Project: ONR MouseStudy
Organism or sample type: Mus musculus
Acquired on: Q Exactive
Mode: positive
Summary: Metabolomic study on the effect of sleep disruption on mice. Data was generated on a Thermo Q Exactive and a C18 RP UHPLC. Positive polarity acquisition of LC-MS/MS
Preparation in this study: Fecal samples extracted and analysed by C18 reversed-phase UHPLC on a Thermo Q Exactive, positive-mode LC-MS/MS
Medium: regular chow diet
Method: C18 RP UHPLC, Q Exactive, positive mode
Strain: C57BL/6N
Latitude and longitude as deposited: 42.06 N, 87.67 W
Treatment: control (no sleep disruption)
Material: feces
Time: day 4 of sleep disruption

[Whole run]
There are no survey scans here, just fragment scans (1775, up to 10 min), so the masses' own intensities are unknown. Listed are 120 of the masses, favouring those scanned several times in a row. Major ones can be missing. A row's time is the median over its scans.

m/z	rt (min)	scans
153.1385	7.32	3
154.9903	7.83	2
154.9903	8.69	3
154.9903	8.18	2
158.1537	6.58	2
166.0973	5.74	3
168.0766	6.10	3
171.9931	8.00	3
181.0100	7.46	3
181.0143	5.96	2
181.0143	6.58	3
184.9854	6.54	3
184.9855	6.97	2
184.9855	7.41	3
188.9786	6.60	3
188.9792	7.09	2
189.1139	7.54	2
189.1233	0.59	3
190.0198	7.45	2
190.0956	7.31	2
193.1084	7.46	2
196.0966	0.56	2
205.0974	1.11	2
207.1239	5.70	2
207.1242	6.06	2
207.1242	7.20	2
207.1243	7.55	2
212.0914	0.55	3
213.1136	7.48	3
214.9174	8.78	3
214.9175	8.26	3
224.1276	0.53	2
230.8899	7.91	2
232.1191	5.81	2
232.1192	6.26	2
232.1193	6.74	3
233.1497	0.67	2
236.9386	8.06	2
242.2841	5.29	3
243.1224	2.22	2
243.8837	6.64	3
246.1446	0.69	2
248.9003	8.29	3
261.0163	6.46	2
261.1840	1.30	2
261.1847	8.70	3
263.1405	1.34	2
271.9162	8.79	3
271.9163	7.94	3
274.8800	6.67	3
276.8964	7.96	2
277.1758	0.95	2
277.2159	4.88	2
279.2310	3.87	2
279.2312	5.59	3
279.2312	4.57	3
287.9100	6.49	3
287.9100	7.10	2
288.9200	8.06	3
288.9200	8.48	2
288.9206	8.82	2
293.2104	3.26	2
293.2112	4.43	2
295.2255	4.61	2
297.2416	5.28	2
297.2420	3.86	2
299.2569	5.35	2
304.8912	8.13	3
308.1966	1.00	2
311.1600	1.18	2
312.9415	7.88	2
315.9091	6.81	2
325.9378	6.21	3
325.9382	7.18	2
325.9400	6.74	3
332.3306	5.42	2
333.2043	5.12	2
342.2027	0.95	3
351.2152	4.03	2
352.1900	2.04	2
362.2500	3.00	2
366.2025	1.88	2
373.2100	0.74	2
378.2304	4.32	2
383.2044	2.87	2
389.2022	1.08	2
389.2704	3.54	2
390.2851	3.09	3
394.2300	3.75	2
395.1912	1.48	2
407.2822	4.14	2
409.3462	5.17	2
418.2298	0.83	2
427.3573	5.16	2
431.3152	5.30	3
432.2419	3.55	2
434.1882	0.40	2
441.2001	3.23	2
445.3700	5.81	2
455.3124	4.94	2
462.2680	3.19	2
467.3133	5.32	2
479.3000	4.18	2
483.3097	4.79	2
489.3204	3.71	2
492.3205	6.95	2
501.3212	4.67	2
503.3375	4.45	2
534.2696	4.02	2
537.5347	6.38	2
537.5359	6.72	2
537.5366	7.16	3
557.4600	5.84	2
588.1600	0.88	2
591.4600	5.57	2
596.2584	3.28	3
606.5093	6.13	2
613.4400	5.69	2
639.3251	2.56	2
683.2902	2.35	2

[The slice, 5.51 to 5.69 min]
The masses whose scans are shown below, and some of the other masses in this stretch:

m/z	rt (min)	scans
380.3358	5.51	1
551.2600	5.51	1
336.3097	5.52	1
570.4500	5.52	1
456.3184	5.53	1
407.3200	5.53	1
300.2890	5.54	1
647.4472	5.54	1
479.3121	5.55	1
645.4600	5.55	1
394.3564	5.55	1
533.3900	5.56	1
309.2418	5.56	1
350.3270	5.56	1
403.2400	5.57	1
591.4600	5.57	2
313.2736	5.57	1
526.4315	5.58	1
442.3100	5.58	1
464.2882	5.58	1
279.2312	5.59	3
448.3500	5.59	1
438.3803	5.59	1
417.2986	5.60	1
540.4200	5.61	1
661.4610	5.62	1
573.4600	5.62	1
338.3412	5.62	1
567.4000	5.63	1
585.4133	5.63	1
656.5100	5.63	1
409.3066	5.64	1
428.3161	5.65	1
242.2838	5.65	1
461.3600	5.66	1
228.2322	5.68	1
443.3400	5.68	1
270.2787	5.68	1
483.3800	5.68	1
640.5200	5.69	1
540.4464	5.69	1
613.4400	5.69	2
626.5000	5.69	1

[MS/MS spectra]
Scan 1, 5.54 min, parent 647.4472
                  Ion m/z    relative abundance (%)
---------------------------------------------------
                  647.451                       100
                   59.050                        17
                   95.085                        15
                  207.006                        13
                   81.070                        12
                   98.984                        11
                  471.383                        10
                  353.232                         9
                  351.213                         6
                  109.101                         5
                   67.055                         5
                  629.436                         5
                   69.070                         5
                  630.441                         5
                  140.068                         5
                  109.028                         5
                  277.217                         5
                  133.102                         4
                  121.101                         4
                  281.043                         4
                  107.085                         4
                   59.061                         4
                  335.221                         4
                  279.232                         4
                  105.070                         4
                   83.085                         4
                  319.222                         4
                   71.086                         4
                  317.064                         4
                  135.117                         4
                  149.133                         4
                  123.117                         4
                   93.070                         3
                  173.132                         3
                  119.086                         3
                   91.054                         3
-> Mass differences fit H2O to 629.436. Best ion formula, uncertain: C36H64NaO8+. This scan alone may not settle the call.

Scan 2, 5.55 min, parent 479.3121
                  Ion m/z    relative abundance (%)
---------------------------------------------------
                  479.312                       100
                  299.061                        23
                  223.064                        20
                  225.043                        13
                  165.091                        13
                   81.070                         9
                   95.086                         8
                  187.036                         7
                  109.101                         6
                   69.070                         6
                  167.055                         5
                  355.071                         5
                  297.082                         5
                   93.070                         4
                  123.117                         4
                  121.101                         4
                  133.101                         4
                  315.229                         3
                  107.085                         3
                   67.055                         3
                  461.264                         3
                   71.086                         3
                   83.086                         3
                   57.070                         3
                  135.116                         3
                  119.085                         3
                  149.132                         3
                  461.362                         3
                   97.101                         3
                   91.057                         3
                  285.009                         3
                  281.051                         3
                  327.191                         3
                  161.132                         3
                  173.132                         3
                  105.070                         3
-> Low-mass fragments fit 109.101 C8H13+, 95.086 C7H11+, 93.070 C7H9+, 81.070 C6H9+, 69.070 C5H9+. No confident formula. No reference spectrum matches.

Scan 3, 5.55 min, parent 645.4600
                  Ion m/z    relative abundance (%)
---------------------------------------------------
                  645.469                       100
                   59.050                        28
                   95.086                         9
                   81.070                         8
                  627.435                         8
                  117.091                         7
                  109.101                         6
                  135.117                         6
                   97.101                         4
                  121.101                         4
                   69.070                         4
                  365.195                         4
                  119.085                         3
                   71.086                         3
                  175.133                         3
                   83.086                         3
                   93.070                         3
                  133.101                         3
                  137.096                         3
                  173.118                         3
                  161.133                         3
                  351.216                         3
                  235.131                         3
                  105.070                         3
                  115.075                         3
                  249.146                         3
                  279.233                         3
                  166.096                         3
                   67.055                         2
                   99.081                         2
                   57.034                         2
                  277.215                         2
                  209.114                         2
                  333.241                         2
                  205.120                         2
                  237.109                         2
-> Low-mass fragments fit 135.117 C10H15+, 109.101 C8H13+, 95.086 C7H11+, 81.070 C6H9+, 59.050 C3H7O+. Candidate ion formulas, none certain: C35H65O10+, score 0.10. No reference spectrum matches.

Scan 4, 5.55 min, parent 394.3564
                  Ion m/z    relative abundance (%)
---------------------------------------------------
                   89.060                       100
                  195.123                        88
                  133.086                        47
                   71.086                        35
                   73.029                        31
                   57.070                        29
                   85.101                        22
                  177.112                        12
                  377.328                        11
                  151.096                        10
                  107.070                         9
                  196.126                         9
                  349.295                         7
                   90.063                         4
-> Likely formula C21H44O5 ([M+NH4]+, ion C21H48NO5+). Class: Organooxygen compounds.

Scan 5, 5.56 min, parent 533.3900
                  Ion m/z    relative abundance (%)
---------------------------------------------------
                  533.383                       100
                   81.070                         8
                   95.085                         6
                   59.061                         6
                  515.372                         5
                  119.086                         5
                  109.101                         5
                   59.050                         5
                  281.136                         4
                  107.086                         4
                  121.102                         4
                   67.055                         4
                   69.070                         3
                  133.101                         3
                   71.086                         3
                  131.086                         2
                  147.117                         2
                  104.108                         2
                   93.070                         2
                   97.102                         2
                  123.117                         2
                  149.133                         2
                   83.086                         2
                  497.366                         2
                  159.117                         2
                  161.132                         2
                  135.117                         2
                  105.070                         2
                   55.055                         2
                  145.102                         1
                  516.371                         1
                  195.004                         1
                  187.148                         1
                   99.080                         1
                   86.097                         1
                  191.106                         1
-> Low-mass fragments fit 119.086 C9H11+, 109.101 C8H13+, 95.085 C7H11+, 81.070 C6H9+, 59.061 C2H7N2+. No confident formula. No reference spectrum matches.

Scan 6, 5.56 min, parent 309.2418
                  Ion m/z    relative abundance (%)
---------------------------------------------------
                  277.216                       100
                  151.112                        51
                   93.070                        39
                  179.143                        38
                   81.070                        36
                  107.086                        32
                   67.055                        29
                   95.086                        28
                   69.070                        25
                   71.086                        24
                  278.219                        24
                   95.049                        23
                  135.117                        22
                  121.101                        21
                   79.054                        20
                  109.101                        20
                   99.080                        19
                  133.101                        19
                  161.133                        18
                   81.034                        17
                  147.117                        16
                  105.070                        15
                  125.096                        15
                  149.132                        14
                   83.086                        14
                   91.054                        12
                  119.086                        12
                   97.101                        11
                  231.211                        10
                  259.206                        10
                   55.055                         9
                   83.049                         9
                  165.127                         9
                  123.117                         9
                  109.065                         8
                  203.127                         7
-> Mass differences fit CH4O to 277.216. Probably FA 18:3;O methyl ester, C19H32O3, as [M+H]+.

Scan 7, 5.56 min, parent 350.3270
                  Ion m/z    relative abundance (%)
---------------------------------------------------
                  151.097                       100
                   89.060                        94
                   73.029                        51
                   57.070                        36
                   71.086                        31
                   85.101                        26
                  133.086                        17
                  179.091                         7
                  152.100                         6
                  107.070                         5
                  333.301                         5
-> Peaks explained: 151.097 C6H15O4+, 73.029 C3H5O2+, 71.086 C5H11+, 57.070 C4H9+. [M+NH4]+ of C19H40O4; a weak lead is 2-[2-(2-tridecoxyethoxy)ethoxy]ethanol, CCCCCCCCCCCCCOCCOCCOCCO or something close to it. Class: Organooxygen compounds.

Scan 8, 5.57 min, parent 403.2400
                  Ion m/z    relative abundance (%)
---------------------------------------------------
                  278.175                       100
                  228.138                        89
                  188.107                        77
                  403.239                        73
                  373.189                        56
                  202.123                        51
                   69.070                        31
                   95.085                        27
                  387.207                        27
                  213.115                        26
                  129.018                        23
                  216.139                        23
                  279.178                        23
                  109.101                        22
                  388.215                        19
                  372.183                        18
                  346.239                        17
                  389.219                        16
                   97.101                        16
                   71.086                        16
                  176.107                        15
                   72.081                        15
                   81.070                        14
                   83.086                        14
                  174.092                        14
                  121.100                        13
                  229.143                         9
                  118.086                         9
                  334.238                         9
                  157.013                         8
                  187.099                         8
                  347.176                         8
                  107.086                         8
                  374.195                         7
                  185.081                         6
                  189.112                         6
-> Possibly a dimer of the ion at 202.123. Low-mass fragments fit 109.101 C8H13+, 97.101 C7H13+, 95.085 C7H11+, 71.086 C5H11+, 69.070 C5H9+. No confident formula. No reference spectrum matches.

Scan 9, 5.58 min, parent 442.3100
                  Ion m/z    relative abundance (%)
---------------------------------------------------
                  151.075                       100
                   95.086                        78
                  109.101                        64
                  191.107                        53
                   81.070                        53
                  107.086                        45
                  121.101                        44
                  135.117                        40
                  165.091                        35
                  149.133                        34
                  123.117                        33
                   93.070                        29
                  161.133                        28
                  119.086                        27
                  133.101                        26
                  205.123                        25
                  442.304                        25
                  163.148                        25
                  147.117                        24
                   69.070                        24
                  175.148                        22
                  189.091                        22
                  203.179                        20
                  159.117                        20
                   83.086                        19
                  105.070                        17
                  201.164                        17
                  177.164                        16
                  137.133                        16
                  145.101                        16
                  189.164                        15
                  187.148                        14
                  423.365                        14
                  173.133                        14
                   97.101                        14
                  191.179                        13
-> Low-mass fragments fit 135.117 C10H15+, 109.101 C8H13+, 107.086 C8H11+, 95.086 C7H11+, 81.070 C6H9+. No confident formula. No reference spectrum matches.

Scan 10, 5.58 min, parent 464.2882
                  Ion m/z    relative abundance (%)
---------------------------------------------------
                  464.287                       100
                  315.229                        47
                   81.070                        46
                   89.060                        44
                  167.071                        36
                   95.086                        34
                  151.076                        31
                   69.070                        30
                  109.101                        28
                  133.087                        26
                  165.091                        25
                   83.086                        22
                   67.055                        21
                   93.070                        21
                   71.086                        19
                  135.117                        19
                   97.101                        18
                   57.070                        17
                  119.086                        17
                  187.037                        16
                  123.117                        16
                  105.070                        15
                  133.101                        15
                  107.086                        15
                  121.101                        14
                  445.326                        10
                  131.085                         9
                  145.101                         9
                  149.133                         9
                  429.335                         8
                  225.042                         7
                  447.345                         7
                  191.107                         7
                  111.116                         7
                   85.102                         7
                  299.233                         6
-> Low-mass fragments fit 109.101 C8H13+, 95.086 C7H11+, 89.060 C4H9O2+, 81.070 C6H9+, 69.070 C5H9+. Possible markers: 89.060 (polyethylene glycol unit). No confident formula. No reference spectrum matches.

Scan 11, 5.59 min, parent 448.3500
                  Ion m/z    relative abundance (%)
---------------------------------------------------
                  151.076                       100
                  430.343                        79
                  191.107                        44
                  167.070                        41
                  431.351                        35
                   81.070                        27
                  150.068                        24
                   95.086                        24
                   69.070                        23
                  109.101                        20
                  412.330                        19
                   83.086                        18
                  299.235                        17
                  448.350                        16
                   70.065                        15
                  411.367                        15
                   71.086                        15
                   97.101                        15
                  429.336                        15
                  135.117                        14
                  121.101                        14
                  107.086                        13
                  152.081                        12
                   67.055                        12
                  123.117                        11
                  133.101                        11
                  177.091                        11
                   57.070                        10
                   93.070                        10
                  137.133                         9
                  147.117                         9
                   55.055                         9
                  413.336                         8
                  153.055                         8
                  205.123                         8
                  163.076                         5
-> Mass differences fit 2 H2O to 412.330. Low-mass fragments fit 109.101 C8H13+, 95.086 C7H11+, 83.086 C6H11+, 81.070 C6H9+, 69.070 C5H9+. Candidate ion formulas, none certain: C26H46N3O3+, score 0.65. Top candidate: [M+H]+ of C26H45N3O3. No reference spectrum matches.

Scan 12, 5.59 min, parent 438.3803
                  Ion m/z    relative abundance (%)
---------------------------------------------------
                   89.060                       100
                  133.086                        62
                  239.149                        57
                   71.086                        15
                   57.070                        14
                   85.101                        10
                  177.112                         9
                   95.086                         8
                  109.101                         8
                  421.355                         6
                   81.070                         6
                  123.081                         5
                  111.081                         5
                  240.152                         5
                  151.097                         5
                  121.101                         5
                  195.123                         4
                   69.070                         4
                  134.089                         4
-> Likely formula C23H48O6 ([M+NH4]+, ion C23H52NO6+). Class: Organooxygen compounds.
Candidates for C23H48O6 [M+NH4]+, with the chance of each:
0.13 2-[2-[2-[2-(2-tridecoxyethoxy)ethoxy]ethoxy]ethoxy]ethanol, CCCCCCCCCCCCCOCCOCCOCCOCCOCCO
0.08 CCCCCCCCCCCC(C)OCCOCCOCCOCCOCCO (in silico)
0.03 CCCCCCCC(CCCCC)OCCOCCOCCOCCOCCO
0.76 other

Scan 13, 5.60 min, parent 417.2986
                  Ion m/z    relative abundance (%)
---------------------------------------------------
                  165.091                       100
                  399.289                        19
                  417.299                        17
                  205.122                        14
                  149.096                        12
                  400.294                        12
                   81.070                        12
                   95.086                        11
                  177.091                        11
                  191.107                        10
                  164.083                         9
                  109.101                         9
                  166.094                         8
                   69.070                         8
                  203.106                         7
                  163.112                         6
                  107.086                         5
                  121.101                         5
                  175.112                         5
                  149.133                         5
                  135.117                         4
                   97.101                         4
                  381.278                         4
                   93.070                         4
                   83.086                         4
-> Mass differences fit H2O to 399.289. Likely formula C26H40O4 ([M+H]+, ion C26H41O4+). Class: Prenol lipids.
Candidates for C26H40O4 [M+H]+, with the chance of each:
0.08 CC(=CCCCCC(C)C(=O)O)CCCC1(C)CCc2c(C)c(O)c(C)c(C)c2O1
0.05 CC(=CCCC(C)CCCC1(C)CCc2c(C)c(O)c(C)c(C)c2O1)CCC(=O)O (in silico)
0.87 other

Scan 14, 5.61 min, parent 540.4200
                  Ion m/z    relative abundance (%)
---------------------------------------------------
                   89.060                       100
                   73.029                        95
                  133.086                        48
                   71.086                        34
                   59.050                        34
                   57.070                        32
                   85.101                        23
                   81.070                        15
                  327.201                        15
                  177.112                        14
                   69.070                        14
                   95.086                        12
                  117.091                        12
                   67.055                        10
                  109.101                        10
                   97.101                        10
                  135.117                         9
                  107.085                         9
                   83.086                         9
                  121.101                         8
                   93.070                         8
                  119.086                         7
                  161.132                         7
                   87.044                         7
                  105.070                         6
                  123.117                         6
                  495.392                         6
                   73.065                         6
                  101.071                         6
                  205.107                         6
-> Low-mass fragments fit 89.060 C4H9O2+, 73.029 C3H5O2+, 71.086 C5H11+, 59.050 C3H7O+, 57.070 C4H9+. Possible markers: 89.060 (polyethylene glycol unit). No confident formula. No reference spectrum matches.

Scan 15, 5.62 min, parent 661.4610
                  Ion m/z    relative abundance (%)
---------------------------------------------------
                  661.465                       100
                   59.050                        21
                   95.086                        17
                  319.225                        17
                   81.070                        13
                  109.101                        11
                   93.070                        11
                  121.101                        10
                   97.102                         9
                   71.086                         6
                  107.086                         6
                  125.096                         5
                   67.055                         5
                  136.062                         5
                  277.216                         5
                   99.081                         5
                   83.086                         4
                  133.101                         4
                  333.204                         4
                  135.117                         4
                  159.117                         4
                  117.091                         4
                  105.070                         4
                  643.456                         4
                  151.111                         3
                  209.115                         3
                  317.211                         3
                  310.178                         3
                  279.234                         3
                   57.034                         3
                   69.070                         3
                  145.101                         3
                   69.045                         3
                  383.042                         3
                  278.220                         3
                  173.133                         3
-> Best ion formula, uncertain: C37H66NaO8+. This ion alone may not settle the call.

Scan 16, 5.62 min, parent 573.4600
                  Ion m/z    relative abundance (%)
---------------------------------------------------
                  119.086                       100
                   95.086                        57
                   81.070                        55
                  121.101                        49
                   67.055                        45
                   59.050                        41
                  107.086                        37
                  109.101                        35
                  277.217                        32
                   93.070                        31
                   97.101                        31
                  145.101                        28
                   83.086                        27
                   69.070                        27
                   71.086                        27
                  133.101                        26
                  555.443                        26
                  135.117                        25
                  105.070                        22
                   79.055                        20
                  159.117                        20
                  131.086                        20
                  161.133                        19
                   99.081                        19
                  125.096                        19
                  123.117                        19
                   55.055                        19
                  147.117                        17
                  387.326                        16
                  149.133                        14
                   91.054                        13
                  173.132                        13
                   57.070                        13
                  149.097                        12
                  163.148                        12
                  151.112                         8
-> Low-mass fragments fit 119.086 C9H11+, 95.086 C7H11+, 81.070 C6H9+, 67.055 C5H7+, 59.050 C3H7O+. Candidate ion formulas, none certain: C35H61N2O4+, score 0.17. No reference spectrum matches.

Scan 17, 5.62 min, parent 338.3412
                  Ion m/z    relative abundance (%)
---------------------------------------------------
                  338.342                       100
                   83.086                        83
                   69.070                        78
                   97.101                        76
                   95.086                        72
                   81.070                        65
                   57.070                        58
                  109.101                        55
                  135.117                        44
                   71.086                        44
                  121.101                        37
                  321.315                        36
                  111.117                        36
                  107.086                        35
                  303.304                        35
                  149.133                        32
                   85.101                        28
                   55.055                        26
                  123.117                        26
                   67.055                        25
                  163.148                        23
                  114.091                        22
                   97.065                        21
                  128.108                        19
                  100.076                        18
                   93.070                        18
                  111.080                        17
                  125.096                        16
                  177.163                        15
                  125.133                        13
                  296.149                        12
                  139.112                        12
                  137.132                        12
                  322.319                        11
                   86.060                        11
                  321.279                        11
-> Mass differences fit NH3 to 321.315, H2O + NH3 to 303.304. Likely formula C22H43NO ([M+H]+, ion C22H44NO+). Class: Fatty Acyls.

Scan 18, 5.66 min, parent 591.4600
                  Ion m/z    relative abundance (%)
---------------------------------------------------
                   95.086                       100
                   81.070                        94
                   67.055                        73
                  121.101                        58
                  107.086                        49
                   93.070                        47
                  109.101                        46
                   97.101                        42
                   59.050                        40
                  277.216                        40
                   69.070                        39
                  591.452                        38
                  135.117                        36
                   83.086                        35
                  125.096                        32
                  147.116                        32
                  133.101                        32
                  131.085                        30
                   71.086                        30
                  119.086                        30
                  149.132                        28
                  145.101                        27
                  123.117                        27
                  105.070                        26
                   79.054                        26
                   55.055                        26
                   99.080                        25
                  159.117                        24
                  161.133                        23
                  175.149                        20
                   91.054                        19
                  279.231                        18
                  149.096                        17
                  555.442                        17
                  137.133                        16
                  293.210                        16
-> Mass differences fit 2 H2O to 555.442. Likely formula C34H64O6 ([M+Na]+, ion C34H64NaO6+). This ion alone may not settle the call.

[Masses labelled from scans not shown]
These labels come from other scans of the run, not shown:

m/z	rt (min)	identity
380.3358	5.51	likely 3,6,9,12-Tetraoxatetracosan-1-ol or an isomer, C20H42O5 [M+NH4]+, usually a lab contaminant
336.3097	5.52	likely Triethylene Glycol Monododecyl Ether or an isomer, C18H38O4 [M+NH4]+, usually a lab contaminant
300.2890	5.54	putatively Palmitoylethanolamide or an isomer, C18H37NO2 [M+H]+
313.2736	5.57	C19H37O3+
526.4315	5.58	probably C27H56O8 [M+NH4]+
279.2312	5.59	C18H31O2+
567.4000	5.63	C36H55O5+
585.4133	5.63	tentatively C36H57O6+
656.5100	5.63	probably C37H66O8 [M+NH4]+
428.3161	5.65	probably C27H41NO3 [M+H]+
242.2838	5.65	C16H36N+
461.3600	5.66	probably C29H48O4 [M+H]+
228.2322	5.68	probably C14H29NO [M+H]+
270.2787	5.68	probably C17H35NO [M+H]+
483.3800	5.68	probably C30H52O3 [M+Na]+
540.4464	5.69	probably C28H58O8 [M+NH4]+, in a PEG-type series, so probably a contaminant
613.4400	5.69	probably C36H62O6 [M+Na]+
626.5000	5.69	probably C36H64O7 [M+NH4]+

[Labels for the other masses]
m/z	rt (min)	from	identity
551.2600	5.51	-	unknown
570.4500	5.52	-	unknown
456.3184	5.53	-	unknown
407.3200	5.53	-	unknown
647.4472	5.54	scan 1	tentatively C36H64NaO8+
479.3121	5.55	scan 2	unknown
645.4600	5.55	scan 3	unknown
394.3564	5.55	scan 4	probably C21H44O5 [M+NH4]+
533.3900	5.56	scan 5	unknown
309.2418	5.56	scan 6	likely FA 18:3;O methyl ester, C19H32O3 [M+H]+
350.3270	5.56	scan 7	tentatively 2-[2-(2-tridecoxyethoxy)ethoxy]ethanol or an isomer, C19H40O4 [M+NH4]+, usually a lab contaminant
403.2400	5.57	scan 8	unknown
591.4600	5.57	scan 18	probably C34H64O6 [M+Na]+
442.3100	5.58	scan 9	unknown
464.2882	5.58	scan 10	unknown
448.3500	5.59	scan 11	unknown
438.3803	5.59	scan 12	probably C23H48O6 [M+NH4]+
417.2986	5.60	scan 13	probably C26H40O4 [M+H]+
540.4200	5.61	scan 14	unknown
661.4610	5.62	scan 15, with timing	probably [M+Na]+ of the molecule that gives 656.5100 (C37H66O8)
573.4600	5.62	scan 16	unknown
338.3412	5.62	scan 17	probably C22H43NO [M+H]+
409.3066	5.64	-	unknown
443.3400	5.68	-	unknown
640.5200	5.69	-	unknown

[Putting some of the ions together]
- At 5.63 min, 2 masses probably come from one molecule, C37H66O8: 656.5100 [M+NH4]+ and 661.4610 [M+Na]+.